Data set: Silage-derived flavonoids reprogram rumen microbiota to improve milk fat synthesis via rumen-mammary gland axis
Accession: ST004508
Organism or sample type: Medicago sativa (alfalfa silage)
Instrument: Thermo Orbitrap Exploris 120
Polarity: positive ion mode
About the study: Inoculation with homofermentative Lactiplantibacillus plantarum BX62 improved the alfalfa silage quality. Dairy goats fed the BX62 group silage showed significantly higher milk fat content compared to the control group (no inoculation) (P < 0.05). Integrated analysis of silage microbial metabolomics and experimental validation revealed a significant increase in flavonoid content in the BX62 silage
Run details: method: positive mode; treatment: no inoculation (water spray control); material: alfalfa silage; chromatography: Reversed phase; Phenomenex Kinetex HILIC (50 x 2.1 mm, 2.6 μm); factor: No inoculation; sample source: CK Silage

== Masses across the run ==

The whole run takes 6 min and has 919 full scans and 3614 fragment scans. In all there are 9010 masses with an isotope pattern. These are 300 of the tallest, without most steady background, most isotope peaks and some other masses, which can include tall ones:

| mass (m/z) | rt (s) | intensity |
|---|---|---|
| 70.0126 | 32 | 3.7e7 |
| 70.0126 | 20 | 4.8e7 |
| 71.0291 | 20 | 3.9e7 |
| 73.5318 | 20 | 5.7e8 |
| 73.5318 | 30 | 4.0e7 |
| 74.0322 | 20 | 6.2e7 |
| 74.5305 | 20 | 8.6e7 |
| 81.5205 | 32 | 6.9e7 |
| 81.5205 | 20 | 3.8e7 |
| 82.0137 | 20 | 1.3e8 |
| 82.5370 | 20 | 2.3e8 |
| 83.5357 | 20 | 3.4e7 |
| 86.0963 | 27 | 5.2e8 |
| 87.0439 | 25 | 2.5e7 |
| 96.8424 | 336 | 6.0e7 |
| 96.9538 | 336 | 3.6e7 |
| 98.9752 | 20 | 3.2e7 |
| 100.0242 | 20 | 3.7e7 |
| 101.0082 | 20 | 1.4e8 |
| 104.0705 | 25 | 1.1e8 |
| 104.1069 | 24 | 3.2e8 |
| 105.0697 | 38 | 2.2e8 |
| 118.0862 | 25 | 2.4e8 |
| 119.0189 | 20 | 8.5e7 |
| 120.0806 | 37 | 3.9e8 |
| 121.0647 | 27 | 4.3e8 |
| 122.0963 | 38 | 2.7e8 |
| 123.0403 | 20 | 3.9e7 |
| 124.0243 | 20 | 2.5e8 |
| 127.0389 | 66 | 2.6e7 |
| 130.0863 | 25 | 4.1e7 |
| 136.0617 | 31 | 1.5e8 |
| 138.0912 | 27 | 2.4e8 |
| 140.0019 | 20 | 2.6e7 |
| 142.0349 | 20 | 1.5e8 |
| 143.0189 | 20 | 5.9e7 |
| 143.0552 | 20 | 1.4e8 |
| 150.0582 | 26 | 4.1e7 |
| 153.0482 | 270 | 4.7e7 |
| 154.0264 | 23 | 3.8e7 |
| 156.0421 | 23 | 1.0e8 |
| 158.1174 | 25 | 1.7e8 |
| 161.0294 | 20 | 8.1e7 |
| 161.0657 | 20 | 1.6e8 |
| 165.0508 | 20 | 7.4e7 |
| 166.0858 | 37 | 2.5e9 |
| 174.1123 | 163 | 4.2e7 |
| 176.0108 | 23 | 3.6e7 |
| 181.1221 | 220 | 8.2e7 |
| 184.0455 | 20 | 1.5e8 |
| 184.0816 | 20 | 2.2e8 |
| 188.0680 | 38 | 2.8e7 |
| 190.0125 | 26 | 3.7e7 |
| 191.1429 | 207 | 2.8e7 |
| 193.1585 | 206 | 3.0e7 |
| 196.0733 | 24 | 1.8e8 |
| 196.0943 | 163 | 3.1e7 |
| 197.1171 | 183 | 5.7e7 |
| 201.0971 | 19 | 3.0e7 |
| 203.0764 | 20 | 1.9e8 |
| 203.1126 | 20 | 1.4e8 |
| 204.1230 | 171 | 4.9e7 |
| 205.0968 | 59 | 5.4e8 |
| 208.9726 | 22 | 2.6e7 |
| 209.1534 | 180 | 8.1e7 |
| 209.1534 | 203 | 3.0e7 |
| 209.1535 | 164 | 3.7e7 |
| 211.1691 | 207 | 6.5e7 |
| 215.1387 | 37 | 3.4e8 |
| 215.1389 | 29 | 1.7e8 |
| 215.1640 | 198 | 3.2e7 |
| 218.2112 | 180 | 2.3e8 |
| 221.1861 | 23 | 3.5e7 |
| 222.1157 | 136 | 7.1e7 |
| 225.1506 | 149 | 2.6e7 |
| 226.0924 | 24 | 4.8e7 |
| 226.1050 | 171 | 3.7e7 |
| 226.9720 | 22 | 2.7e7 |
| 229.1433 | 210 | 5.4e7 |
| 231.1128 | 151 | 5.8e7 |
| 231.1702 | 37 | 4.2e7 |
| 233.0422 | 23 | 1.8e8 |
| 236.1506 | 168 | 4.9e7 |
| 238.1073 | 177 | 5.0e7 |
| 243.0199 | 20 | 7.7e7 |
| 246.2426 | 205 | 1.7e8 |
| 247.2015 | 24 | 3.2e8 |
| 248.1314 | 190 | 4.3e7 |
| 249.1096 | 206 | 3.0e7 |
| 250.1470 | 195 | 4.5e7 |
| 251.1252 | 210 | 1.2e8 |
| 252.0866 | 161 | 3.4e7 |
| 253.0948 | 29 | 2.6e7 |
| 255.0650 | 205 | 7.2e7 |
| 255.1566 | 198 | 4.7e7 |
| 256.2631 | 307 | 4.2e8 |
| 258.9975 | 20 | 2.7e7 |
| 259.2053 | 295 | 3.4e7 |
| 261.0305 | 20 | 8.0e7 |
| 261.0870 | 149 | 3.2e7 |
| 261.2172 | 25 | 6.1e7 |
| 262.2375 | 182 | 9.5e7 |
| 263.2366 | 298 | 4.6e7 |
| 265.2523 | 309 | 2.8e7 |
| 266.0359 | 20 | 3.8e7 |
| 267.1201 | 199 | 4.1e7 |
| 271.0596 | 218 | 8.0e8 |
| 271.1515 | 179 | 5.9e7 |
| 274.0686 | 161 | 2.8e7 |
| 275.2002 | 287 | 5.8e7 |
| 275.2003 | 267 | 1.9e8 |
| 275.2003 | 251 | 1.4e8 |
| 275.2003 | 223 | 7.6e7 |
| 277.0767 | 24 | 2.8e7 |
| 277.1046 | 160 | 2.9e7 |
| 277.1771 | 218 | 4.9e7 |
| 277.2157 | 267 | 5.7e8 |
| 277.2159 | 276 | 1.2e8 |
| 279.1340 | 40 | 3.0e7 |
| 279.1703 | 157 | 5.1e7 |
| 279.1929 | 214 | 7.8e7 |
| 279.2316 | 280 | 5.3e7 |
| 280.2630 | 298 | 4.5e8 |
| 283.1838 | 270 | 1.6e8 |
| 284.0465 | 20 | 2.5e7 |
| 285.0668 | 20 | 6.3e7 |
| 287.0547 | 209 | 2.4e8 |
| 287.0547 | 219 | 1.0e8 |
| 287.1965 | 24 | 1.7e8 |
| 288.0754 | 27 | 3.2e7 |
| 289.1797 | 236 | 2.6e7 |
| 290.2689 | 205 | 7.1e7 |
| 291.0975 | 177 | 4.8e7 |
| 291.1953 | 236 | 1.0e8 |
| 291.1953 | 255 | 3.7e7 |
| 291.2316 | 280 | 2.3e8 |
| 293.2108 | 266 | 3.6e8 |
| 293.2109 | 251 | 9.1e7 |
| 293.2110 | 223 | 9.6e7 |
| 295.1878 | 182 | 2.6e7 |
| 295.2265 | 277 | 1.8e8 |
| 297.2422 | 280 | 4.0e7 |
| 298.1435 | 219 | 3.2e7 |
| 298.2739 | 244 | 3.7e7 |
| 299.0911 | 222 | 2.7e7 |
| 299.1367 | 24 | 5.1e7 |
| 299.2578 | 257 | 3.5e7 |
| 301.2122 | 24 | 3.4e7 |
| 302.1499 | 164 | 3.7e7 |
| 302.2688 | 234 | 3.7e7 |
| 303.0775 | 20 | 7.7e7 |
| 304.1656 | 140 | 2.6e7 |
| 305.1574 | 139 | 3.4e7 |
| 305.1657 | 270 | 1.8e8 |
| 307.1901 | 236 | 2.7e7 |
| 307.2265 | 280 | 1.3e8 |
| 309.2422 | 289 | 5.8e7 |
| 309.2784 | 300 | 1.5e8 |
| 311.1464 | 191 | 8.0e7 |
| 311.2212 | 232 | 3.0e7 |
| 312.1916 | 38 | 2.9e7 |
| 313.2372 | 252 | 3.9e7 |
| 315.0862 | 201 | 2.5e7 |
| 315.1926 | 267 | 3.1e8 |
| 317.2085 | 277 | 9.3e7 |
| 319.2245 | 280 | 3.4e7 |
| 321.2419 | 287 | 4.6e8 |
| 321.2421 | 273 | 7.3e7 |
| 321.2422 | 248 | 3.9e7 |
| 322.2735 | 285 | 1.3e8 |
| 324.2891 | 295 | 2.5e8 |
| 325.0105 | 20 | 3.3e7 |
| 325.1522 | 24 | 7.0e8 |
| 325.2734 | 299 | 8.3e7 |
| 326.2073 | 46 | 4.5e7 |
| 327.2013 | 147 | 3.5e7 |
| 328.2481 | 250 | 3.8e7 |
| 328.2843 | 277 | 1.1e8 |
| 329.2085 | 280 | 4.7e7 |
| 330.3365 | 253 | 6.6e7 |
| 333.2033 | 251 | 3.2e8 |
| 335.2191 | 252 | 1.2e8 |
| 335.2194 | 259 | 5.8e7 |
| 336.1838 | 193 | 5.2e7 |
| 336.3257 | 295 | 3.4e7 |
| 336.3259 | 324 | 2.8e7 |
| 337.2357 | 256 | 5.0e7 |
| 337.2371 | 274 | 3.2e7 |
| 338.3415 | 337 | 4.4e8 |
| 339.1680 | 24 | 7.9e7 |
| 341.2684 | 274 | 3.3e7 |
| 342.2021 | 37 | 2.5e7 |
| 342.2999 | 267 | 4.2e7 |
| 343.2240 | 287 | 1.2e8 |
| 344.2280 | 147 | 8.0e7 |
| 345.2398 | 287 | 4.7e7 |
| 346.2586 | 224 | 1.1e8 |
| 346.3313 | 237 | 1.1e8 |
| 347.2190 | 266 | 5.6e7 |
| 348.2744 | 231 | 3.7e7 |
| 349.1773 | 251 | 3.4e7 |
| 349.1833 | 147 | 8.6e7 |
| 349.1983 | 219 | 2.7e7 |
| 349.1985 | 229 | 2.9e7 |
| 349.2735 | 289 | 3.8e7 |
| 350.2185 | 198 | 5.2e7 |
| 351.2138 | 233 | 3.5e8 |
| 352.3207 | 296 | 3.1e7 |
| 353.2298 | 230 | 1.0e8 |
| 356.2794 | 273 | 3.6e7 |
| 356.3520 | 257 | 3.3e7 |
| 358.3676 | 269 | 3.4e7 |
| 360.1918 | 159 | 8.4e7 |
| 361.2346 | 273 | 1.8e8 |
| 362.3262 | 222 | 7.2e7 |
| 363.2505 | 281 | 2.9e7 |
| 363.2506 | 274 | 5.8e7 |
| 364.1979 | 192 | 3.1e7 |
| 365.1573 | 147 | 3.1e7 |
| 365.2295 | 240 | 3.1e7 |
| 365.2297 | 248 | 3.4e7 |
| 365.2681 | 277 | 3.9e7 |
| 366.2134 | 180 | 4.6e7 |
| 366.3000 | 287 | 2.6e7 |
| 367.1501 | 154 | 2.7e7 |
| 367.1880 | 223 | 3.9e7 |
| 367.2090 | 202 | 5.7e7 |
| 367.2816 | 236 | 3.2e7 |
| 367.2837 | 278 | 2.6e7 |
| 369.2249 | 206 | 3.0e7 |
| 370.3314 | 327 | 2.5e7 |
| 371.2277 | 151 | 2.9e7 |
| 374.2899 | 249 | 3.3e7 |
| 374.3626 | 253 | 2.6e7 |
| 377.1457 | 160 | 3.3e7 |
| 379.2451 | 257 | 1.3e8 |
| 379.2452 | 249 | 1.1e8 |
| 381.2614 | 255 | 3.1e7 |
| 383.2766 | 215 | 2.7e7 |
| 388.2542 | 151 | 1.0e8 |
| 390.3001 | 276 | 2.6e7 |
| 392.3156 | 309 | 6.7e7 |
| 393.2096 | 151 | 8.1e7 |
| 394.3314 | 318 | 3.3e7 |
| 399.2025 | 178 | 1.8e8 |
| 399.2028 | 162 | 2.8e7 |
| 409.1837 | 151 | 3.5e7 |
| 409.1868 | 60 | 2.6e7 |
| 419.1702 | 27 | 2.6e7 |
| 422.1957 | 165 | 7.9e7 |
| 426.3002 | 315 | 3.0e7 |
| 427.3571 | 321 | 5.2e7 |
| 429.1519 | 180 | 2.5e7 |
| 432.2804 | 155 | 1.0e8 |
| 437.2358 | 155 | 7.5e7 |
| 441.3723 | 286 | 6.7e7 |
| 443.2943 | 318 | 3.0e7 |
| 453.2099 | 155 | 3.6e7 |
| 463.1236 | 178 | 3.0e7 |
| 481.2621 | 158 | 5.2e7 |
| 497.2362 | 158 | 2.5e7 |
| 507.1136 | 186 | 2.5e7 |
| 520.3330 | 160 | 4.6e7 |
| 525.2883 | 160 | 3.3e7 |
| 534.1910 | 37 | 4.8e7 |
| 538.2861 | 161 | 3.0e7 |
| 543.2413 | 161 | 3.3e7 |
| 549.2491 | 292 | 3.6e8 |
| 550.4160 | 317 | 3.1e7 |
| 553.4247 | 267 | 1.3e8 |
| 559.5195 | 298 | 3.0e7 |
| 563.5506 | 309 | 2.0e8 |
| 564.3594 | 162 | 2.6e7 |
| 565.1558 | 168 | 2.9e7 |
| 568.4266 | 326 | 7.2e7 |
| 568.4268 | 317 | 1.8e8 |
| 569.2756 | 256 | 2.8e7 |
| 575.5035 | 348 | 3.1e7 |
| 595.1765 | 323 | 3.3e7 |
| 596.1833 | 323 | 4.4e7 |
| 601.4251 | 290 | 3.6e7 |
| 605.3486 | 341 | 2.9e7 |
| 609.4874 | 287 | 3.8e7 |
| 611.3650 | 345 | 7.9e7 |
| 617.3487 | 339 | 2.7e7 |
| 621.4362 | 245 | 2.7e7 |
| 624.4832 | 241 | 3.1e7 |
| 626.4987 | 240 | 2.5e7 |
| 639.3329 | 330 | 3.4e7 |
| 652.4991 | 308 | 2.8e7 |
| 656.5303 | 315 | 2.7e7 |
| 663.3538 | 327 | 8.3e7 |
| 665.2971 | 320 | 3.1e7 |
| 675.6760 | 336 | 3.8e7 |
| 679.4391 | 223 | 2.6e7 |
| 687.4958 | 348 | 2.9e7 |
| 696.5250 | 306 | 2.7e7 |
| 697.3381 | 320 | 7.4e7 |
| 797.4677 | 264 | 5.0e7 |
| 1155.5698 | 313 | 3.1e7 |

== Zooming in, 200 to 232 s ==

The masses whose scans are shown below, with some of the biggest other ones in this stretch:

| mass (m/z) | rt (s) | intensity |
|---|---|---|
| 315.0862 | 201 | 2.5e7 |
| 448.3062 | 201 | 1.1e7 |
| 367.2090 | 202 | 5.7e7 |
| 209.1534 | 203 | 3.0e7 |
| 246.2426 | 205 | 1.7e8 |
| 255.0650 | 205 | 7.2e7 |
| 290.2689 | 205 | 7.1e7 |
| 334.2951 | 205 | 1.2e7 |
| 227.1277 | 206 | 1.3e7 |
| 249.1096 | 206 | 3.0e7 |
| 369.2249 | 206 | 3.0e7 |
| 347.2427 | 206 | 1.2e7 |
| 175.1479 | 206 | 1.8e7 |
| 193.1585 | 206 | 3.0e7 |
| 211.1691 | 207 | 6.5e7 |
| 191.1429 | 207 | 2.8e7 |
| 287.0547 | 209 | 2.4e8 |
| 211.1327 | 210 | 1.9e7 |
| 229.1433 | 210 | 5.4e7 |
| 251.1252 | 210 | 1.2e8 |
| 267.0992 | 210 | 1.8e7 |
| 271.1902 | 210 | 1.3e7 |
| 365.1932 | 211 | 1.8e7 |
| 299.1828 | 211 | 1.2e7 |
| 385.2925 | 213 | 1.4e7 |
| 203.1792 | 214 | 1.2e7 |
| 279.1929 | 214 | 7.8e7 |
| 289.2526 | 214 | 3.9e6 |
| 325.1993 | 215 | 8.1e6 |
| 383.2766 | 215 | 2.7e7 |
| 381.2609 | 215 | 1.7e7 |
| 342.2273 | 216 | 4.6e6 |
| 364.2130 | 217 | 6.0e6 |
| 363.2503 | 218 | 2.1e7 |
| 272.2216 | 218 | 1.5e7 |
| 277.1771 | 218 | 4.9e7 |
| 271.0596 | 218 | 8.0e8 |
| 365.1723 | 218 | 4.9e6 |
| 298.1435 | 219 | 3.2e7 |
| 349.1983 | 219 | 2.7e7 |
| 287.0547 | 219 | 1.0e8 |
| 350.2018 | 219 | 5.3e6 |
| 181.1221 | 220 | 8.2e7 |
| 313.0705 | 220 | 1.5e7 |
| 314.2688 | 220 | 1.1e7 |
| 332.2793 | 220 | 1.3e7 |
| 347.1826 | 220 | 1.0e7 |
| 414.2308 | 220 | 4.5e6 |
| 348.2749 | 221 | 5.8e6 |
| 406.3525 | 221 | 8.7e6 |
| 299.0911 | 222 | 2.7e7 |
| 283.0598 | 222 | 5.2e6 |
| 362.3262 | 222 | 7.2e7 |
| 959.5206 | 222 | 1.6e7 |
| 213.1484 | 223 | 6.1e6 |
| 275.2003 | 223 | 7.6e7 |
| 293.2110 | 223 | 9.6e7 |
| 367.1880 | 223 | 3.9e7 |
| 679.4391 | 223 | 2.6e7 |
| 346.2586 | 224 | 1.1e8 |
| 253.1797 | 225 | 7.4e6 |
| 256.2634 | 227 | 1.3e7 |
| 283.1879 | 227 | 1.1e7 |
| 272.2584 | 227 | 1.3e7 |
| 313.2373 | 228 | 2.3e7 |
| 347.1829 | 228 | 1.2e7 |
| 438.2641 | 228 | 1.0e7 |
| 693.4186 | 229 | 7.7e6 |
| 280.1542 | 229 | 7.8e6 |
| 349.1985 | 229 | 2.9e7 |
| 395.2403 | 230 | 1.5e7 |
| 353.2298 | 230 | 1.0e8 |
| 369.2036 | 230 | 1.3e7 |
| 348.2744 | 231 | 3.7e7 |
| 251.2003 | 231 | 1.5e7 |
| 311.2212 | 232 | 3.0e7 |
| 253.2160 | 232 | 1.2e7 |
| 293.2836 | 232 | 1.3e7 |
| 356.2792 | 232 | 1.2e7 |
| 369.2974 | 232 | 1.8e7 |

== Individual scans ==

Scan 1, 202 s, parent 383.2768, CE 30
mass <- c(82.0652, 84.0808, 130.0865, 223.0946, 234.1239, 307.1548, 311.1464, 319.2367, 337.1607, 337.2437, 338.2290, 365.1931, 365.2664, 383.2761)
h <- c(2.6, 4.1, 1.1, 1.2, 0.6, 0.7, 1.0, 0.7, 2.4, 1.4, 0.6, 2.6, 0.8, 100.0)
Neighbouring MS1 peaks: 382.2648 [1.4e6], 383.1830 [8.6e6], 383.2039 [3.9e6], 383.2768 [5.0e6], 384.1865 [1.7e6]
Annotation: Low-mass fragments fit 130.0865 C6H12NO2+, 84.0808 C5H10N+, 82.0652 C5H8N+. Possible markers: 84.0808 (lysine or pipecolate immonium). The spectrum may be mixed.

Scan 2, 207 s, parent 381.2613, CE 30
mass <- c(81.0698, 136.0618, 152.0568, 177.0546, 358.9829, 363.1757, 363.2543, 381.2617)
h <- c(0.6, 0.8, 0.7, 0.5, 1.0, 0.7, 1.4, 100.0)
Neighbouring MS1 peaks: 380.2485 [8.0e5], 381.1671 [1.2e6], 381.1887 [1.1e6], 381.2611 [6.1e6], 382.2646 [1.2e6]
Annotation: Tentative composition C20H38NaO5+. This scan alone may not settle the call.

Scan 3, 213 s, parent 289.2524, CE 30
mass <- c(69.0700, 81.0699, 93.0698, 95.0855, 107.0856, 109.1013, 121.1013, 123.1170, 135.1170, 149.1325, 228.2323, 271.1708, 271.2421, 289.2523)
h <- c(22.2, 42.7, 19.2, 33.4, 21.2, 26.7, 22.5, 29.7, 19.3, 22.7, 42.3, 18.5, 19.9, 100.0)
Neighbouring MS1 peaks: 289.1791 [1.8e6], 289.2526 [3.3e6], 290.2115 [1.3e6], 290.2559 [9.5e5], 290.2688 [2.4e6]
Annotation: Ion formula C20H33O+; adduct and structure open. Estimated probability 1.00.

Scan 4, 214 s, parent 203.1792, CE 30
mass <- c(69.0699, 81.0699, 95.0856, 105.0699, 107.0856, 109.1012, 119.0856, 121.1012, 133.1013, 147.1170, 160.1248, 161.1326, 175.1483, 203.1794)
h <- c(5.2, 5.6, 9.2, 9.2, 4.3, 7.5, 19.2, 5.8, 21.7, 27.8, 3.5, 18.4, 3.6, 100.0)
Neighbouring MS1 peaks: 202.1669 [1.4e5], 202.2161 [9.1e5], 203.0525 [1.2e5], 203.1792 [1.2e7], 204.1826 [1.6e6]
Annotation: Ion formula C15H23+; adduct and structure open. Estimated probability 1.00.

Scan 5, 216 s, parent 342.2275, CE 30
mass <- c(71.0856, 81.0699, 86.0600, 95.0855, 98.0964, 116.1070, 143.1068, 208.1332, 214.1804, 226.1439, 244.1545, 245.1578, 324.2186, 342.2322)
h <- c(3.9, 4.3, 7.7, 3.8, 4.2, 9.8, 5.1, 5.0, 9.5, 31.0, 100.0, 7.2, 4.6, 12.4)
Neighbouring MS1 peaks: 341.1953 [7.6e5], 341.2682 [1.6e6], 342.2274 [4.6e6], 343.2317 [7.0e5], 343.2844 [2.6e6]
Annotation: Tentative composition C18H32NO5+. Estimated probability 0.82.

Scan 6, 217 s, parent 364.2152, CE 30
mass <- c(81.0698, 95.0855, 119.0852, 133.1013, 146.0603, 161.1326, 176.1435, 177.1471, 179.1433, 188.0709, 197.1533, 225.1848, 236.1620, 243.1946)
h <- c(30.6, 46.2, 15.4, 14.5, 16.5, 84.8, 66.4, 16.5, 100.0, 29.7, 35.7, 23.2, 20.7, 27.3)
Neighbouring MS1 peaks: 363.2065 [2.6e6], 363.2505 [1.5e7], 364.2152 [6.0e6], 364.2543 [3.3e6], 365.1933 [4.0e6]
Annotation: Tentative composition C17H34NO5S+. Estimated probability 0.70.

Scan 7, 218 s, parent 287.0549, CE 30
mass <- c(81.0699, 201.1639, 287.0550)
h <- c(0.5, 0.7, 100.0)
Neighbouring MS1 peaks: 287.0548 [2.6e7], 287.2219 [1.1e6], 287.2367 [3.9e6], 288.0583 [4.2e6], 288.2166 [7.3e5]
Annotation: Tentative composition C15H11O6+. Another ion of the same compound would help confirm this.

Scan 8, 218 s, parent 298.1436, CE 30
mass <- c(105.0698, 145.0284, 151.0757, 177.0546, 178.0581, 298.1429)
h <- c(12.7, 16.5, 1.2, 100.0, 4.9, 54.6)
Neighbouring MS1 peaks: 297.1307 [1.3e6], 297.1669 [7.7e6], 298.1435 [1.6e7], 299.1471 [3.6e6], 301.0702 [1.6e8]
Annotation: Ion formula C18H20NO3+; adduct and structure open. Estimated probability 1.00. Likely class: Cinnamic acids and derivatives.

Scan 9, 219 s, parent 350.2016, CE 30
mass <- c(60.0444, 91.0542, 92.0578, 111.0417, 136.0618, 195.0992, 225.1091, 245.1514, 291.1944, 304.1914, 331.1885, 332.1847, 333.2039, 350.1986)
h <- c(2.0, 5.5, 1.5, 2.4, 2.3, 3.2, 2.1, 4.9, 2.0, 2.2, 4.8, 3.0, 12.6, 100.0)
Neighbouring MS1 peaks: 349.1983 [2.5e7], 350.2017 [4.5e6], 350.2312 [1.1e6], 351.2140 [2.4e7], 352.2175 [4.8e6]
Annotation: Low-mass fragments fit 136.0618 C5H6N5+, 91.0542 C7H7+, 60.0444 C2H6NO+. Possible markers: 136.0618 (protonated adenine), 91.0542 (benzyl or tropylium).

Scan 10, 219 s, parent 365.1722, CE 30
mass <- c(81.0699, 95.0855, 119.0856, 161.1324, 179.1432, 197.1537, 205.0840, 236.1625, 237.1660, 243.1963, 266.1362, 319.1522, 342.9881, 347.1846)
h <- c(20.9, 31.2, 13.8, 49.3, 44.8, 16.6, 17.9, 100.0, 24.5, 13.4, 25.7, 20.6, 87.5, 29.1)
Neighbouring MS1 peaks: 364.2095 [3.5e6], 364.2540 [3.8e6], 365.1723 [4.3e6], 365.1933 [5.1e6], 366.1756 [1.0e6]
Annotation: Ion formula C18H30KO5+; adduct and structure open. Another ion of the same compound would help confirm this. Estimated probability 0.97.

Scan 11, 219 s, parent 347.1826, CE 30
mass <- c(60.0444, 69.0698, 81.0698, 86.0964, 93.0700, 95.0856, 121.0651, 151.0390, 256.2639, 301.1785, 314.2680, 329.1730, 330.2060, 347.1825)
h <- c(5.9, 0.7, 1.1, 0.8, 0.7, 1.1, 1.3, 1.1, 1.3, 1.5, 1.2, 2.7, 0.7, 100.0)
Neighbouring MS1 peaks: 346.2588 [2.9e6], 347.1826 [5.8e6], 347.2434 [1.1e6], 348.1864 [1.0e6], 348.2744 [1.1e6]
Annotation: Losses from the precursor: H2O to 329.1730, CH2O2 to 301.1785. Low-mass fragments fit 121.0651 C8H9O+, 95.0856 C7H11+, 86.0964 C5H12N+, 81.0698 C6H9+, 60.0444 C2H6NO+.

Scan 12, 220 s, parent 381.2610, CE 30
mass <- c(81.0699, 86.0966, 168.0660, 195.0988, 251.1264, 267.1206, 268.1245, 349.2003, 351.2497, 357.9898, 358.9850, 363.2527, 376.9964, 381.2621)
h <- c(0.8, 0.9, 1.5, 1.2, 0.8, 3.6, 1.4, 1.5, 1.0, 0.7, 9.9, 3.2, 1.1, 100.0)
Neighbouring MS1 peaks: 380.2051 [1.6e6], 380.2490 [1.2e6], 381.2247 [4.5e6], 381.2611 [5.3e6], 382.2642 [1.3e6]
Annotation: Ion formula C20H38NaO5+; adduct and structure open. This scan alone may not settle the call. The spectrum may be mixed.

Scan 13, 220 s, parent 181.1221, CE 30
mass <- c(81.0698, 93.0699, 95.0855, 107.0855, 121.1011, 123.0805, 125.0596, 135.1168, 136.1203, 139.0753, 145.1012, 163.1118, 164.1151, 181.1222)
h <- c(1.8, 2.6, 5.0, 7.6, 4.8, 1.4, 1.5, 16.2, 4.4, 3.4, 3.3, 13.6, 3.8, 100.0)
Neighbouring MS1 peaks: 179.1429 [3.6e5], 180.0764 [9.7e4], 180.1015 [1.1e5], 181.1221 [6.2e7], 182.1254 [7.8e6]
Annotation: Likely Dihydroactinidiolide, CC1(C)CCCC2(C)OC(=O)C=C12 (C11H16O2, [M+H]+). Estimated probability 0.82. Likely class: Benzofurans.
Structure candidates for C11H16O2 [M+H]+, most likely first:
- Dihydroactinidiolide, CC1(C)CCCC2(C)OC(=O)C=C12 (82%)
- none of these (18%)

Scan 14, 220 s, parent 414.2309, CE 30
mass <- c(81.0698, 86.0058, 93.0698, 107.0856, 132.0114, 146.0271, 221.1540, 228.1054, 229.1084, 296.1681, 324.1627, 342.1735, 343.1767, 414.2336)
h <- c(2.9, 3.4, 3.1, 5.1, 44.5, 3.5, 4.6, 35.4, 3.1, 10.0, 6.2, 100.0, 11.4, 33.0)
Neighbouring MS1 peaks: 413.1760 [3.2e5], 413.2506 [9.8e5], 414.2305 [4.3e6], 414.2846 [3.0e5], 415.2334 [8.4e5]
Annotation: C21H36NO5S+; most likely C21H35NO5S as [M+H]+. No structure assigned. Estimated probability 0.71.

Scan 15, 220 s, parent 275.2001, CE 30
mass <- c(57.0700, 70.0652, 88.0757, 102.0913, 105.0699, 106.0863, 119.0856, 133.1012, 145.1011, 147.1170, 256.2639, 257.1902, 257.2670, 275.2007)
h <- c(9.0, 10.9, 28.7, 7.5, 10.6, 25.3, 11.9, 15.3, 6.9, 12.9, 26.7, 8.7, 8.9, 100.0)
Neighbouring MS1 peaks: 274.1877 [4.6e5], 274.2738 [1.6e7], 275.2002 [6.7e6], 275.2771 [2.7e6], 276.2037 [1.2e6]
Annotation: Losses from the precursor: H2O to 257.1902. Low-mass fragments fit 147.1170 C11H15+, 133.1012 C10H13+, 119.0856 C9H11+, 105.0699 C8H9+, 70.0652 C4H8N+. Possible markers: 70.0652 (proline immonium).

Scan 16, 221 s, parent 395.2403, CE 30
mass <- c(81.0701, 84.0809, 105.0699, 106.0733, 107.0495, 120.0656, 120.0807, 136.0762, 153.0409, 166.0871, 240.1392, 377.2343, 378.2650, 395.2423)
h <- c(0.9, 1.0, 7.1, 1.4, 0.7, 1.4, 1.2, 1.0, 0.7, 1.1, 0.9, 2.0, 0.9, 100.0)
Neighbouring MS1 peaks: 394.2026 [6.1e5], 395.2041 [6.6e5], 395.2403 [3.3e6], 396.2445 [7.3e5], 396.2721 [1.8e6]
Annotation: Low-mass fragments fit 136.0762 C8H10NO+, 120.0807 C8H10N+, 120.0656 C4H10NO3+, 105.0699 C8H9+, 84.0809 C5H10N+. Possible markers: 120.0807 (phenylalanine immonium).

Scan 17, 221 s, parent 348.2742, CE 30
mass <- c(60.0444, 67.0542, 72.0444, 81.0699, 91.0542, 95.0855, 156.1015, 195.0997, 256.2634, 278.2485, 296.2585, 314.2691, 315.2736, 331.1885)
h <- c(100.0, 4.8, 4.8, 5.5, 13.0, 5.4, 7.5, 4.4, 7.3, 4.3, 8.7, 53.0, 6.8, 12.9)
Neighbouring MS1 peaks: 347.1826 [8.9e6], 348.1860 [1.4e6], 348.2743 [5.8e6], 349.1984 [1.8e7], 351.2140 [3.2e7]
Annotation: C18H38NO5+; most likely C18H37NO5 as [M+H]+. No structure assigned. Estimated probability 0.94.

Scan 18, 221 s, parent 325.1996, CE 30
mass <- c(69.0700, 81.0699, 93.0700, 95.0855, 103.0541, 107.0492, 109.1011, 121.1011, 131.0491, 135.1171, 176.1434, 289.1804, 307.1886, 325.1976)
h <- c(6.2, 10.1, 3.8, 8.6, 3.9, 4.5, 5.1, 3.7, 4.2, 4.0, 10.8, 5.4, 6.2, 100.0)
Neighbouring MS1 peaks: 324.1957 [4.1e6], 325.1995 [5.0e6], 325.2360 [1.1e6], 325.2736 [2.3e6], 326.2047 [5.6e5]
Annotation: Losses from the precursor: H2O to 307.1886. Low-mass fragments fit 109.1011 C8H13+, 107.0492 C7H7O+, 95.0855 C7H11+, 81.0699 C6H9+, 69.0700 C5H9+.

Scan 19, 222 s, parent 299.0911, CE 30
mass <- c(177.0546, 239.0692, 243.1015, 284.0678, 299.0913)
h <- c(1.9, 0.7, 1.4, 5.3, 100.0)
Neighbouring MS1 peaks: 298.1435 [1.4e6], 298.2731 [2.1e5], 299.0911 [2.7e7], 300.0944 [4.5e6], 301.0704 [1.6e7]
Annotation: C17H15O5+; most likely C17H14O5 as [M+H]+. No structure assigned. Estimated probability 0.98.

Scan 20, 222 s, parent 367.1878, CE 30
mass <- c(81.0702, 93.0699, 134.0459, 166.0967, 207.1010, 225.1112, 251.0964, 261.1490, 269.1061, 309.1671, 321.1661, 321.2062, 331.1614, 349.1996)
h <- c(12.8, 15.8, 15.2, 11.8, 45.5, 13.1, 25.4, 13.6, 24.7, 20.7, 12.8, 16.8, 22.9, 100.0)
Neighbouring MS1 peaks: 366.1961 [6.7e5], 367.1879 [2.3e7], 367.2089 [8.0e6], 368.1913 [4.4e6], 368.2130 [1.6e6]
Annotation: Ion formula C18H32KO5+; adduct and structure open. Another ion of the same compound would help confirm this.

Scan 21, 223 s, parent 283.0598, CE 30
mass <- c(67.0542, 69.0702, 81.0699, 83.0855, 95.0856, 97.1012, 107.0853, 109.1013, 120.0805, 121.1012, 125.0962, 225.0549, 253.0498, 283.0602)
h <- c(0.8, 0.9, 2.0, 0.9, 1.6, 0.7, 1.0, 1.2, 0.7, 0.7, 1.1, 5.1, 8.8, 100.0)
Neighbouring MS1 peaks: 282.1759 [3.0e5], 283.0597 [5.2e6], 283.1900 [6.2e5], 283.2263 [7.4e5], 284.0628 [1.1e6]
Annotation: [M+H]+ of C16H10O5; a weak lead is Pseudobaptigenin, O=c1c(-c2ccc3c(c2)OCO3)coc2cc(O)ccc12 or something close to it. Estimated probability 0.55. Likely class: Isoflavonoids.
Structure candidates for C16H10O5 [M+H]+, most likely first:
- Pseudobaptigenin, O=c1c(-c2ccc3c(c2)OCO3)coc2cc(O)ccc12 (33%)
- 2-(1,3-benzodioxol-5-yl)-3-hydroxychromen-4-one, O=c1c(O)c(-c2ccc3c(c2)OCO3)oc2ccccc12 (7%)
- Dehydromaackiain, Oc1ccc2c(c1)OCc1c-2oc2cc3c(cc12)OCO3 (6%)
- 3-(benzo[d][1,3]dioxol-5-yl)-7-hydroxy-2H-chromen-2-one, O=c1oc2cc(O)ccc2cc1-c1ccc2c(c1)OCO2 (4%)
- 3-(1,3-benzodioxol-5-yl)-6-hydroxychromen-2-one, O=c1oc2ccc(O)cc2cc1-c1ccc2c(c1)OCO2 (3%)
- none of these (47%)

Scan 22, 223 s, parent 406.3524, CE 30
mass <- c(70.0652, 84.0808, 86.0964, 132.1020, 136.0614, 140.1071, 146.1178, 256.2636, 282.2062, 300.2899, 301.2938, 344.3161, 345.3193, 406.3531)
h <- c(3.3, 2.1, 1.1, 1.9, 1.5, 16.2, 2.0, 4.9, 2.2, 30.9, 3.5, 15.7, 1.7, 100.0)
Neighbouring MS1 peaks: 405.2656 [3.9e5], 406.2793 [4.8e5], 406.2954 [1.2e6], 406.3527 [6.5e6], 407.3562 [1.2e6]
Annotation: Likely CCCCCCCCCCCCN(CCOCCO)CCOCCOCCO or a close isomer (C22H47NO5, [M+H]+). Estimated probability 0.71. Likely class: Organonitrogen compounds.

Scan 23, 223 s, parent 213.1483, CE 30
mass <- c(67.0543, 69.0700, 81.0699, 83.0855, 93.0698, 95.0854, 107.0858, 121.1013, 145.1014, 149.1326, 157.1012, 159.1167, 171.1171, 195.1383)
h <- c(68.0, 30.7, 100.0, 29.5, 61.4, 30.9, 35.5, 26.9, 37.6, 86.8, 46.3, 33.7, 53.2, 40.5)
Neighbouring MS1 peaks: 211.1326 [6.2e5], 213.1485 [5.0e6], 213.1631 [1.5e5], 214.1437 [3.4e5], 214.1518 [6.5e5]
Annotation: Level 4: C12H21O3+.

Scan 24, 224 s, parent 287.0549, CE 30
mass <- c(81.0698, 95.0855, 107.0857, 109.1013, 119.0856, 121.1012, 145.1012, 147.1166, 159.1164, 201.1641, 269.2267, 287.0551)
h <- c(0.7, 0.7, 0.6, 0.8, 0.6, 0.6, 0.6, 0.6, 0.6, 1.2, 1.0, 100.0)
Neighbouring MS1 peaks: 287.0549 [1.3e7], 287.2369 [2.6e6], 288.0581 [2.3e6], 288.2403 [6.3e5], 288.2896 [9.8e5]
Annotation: Tentative composition C15H11O6+. Another ion of the same compound would help confirm this.

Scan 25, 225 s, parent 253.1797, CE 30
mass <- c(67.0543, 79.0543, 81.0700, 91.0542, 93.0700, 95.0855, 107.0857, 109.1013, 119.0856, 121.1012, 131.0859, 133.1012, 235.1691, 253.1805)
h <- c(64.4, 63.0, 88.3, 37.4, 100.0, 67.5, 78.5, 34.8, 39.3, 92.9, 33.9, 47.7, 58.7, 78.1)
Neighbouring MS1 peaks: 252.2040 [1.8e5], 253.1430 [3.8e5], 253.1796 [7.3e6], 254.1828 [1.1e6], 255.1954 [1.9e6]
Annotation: Ion formula C15H25O3+; adduct and structure open. Estimated probability 1.00.

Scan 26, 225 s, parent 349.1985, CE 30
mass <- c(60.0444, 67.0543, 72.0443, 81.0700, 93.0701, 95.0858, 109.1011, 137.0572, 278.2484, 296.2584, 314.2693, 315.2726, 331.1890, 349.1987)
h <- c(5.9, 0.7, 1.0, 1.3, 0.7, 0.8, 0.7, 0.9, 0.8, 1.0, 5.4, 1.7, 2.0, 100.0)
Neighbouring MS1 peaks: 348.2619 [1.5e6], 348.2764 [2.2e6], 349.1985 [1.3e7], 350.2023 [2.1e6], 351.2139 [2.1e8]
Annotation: Ion formula C18H30NaO5+; adduct and structure open. This scan alone may not settle the call.

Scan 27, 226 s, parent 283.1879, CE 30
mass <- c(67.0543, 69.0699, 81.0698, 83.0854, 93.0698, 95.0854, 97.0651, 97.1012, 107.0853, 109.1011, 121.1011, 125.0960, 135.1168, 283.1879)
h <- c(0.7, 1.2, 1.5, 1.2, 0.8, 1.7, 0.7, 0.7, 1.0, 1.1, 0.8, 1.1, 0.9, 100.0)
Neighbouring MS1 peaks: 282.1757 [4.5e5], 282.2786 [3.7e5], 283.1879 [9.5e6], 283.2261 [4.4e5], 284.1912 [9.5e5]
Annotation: C14H28NaO4+; most likely C14H28O4 as [M+Na]+. No structure assigned. Estimated probability 0.96.

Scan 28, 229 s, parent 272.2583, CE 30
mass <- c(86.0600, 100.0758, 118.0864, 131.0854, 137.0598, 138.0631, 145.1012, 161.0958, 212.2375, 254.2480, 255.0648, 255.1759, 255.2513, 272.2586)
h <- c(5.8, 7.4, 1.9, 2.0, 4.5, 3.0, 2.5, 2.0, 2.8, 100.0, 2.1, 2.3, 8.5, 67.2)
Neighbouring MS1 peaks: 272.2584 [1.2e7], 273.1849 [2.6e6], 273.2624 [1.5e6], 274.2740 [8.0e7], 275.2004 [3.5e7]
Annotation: C16H34NO2+; most likely C16H33NO2 as [M+H]+. No structure assigned. Estimated probability 0.79.
Structure candidates for C16H33NO2 [M+H]+, most likely first:
- CCCCCCCCCCCCN1CCOC(O)C1 (in silico) (11%)
- none of these (89%)

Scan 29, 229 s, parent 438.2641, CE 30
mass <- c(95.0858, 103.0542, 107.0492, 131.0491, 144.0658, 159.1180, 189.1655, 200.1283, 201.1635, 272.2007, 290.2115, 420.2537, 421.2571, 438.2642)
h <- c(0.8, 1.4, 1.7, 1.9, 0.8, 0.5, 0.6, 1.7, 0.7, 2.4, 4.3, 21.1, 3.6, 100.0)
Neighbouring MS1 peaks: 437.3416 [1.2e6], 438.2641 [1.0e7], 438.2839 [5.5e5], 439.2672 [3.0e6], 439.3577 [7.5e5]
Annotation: Tentative composition C27H36NO4+. Estimated probability 0.50.

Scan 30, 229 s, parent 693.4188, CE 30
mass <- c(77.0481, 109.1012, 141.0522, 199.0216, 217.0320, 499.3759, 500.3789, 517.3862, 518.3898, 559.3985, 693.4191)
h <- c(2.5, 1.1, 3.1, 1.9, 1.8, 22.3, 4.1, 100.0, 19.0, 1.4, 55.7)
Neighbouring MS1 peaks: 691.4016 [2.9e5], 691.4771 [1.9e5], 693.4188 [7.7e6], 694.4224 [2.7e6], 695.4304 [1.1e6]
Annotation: C36H62NaO11+; most likely C36H62O11 as [M+Na]+. No structure assigned. Estimated probability 0.94.

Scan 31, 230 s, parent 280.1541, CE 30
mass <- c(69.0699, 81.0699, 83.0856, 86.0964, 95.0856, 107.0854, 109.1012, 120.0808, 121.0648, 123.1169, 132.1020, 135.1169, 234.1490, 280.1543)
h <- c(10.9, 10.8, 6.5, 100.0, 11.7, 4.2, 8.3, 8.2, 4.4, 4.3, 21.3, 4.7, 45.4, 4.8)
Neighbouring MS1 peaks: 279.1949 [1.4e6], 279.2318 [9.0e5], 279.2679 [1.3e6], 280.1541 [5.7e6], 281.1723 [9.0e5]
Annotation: Ion formula C15H22NO4+; adduct and structure open. Estimated probability 1.00. Likely class: Carboxylic acids and derivatives.

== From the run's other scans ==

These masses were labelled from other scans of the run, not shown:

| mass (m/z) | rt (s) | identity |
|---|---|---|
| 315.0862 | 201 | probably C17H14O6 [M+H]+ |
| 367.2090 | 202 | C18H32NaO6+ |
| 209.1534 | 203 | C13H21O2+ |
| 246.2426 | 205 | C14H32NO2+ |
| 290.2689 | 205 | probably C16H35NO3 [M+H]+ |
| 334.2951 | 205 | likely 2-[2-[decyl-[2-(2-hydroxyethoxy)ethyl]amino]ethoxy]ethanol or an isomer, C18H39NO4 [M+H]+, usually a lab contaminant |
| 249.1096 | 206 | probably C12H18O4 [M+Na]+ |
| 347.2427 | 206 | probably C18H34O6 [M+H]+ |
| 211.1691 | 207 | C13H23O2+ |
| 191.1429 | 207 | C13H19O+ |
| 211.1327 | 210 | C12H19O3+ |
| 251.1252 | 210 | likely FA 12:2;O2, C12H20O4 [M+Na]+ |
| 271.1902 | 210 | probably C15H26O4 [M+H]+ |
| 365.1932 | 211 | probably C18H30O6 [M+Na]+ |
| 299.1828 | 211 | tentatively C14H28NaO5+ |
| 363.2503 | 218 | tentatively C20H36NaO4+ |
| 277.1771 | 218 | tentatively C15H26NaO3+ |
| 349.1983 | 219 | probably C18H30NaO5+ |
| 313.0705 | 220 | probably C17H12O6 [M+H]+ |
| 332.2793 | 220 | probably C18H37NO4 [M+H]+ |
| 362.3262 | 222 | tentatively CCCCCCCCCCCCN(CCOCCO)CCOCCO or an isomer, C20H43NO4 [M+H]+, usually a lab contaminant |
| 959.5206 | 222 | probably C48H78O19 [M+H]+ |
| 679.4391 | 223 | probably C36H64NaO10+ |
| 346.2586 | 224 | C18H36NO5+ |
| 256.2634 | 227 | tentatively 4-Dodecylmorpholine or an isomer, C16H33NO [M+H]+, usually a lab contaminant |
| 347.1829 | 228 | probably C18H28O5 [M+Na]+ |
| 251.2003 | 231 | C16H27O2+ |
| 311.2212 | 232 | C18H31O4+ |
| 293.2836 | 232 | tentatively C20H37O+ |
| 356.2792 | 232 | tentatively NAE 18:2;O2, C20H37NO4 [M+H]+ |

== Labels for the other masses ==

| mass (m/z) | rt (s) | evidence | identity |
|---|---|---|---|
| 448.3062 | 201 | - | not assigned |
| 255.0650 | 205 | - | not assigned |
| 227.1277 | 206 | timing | probably [M+H]+ of the molecule that gives 249.1096 (C12H18O4) |
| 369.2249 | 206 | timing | probably [M+Na]+ of the molecule that gives 347.2427 (C18H34O6) |
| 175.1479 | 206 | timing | probably [M+H-2H2O]+ of the molecule that gives 211.1691 (C13H22O2) |
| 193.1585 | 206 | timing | probably [M+H-H2O]+ of the molecule that gives 211.1691 (C13H22O2) |
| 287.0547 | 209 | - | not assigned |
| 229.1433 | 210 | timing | probably [M+H]+ of the molecule that gives 251.1252 (likely FA 12:2;O2) |
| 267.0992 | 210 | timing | probably [M+K]+ of the molecule that gives 251.1252 (likely FA 12:2;O2) |
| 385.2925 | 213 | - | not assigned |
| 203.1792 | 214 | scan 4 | C15H23+ |
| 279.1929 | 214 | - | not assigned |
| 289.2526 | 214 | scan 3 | C20H33O+ |
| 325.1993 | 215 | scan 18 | not assigned |
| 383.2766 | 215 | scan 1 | not assigned |
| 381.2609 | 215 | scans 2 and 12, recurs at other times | tentatively C20H38NaO5+ (perhaps background, or a peak's tail) |
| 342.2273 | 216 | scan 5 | tentatively C18H32NO5+ |
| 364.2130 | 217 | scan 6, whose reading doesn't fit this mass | not assigned |
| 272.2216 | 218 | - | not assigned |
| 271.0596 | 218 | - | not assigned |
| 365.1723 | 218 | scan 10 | probably C18H30KO5+ |
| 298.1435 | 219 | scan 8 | C18H20NO3+ |
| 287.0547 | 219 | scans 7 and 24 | tentatively C15H11O6+ |
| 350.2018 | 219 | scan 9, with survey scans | probably an isotope peak of 349.1983 |
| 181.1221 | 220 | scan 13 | likely Dihydroactinidiolide, C11H16O2 [M+H]+ |
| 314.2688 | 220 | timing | probably [M+H-H2O]+ of the molecule that gives 332.2793 (C18H37NO4) |
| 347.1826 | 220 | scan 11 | not assigned |
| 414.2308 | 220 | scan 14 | probably C21H35NO5S [M+H]+ |
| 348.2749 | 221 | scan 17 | probably C18H37NO5 [M+H]+ |
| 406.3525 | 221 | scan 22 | likely CCCCCCCCCCCCN(CCOCCO)CCOCCOCCO or an isomer, C22H47NO5 [M+H]+, usually a lab contaminant |
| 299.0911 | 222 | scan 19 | probably C17H14O5 [M+H]+ |
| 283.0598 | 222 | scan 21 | tentatively Pseudobaptigenin or an isomer, C16H10O5 [M+H]+ |
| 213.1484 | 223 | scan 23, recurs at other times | C12H21O3+ (perhaps background, or a peak's tail) |
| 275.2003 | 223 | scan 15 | not assigned |
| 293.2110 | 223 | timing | probably [M+H-2H2O]+ of the molecule that gives 346.2586 (C18H32O5) |
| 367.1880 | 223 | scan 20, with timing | probably [M+K]+ of the molecule that gives 346.2586 (C18H32O5) |
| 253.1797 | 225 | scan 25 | C15H25O3+ |
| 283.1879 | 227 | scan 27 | probably C14H28O4 [M+Na]+ |
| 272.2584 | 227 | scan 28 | probably C16H33NO2 [M+H]+ |
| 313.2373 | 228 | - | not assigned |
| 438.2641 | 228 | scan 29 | tentatively C27H36NO4+ |
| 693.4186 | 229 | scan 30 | probably C36H62O11 [M+Na]+ |
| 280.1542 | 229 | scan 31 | C15H22NO4+ |
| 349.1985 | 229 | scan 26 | probably C18H30NaO5+ |
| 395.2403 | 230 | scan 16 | not assigned |
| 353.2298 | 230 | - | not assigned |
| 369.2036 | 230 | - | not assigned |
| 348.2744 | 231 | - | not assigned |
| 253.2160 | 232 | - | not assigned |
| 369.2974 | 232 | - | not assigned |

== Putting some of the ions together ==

- At 206 s, 2 masses probably come from one molecule, C12H18O4: 249.1096 [M+Na]+ and 227.1277 [M+H]+.
- At 206 s, 2 masses probably come from one molecule, C18H34O6: 347.2427 [M+H]+ and 369.2249 [M+Na]+.
- At 207 s, 3 masses probably come from one molecule, C13H22O2: 211.1691 [M+H]+, 193.1585 [M+H-H2O]+ and 175.1479 [M+H-2H2O]+.
- At 210 s, 3 masses probably come from one molecule, likely FA 12:2;O2 (C12H20O4): 251.1252 [M+Na]+, 229.1433 [M+H]+ and 267.0992 [M+K]+.
- At 220 s, 2 masses probably come from one molecule, C18H37NO4: 332.2793 [M+H]+ and 314.2688 [M+H-H2O]+.
- At 224 s, 3 masses probably come from one molecule, C18H32O5: 346.2586 [M+NH4]+, 367.1880 [M+K]+ and 293.2110 [M+H-2H2O]+.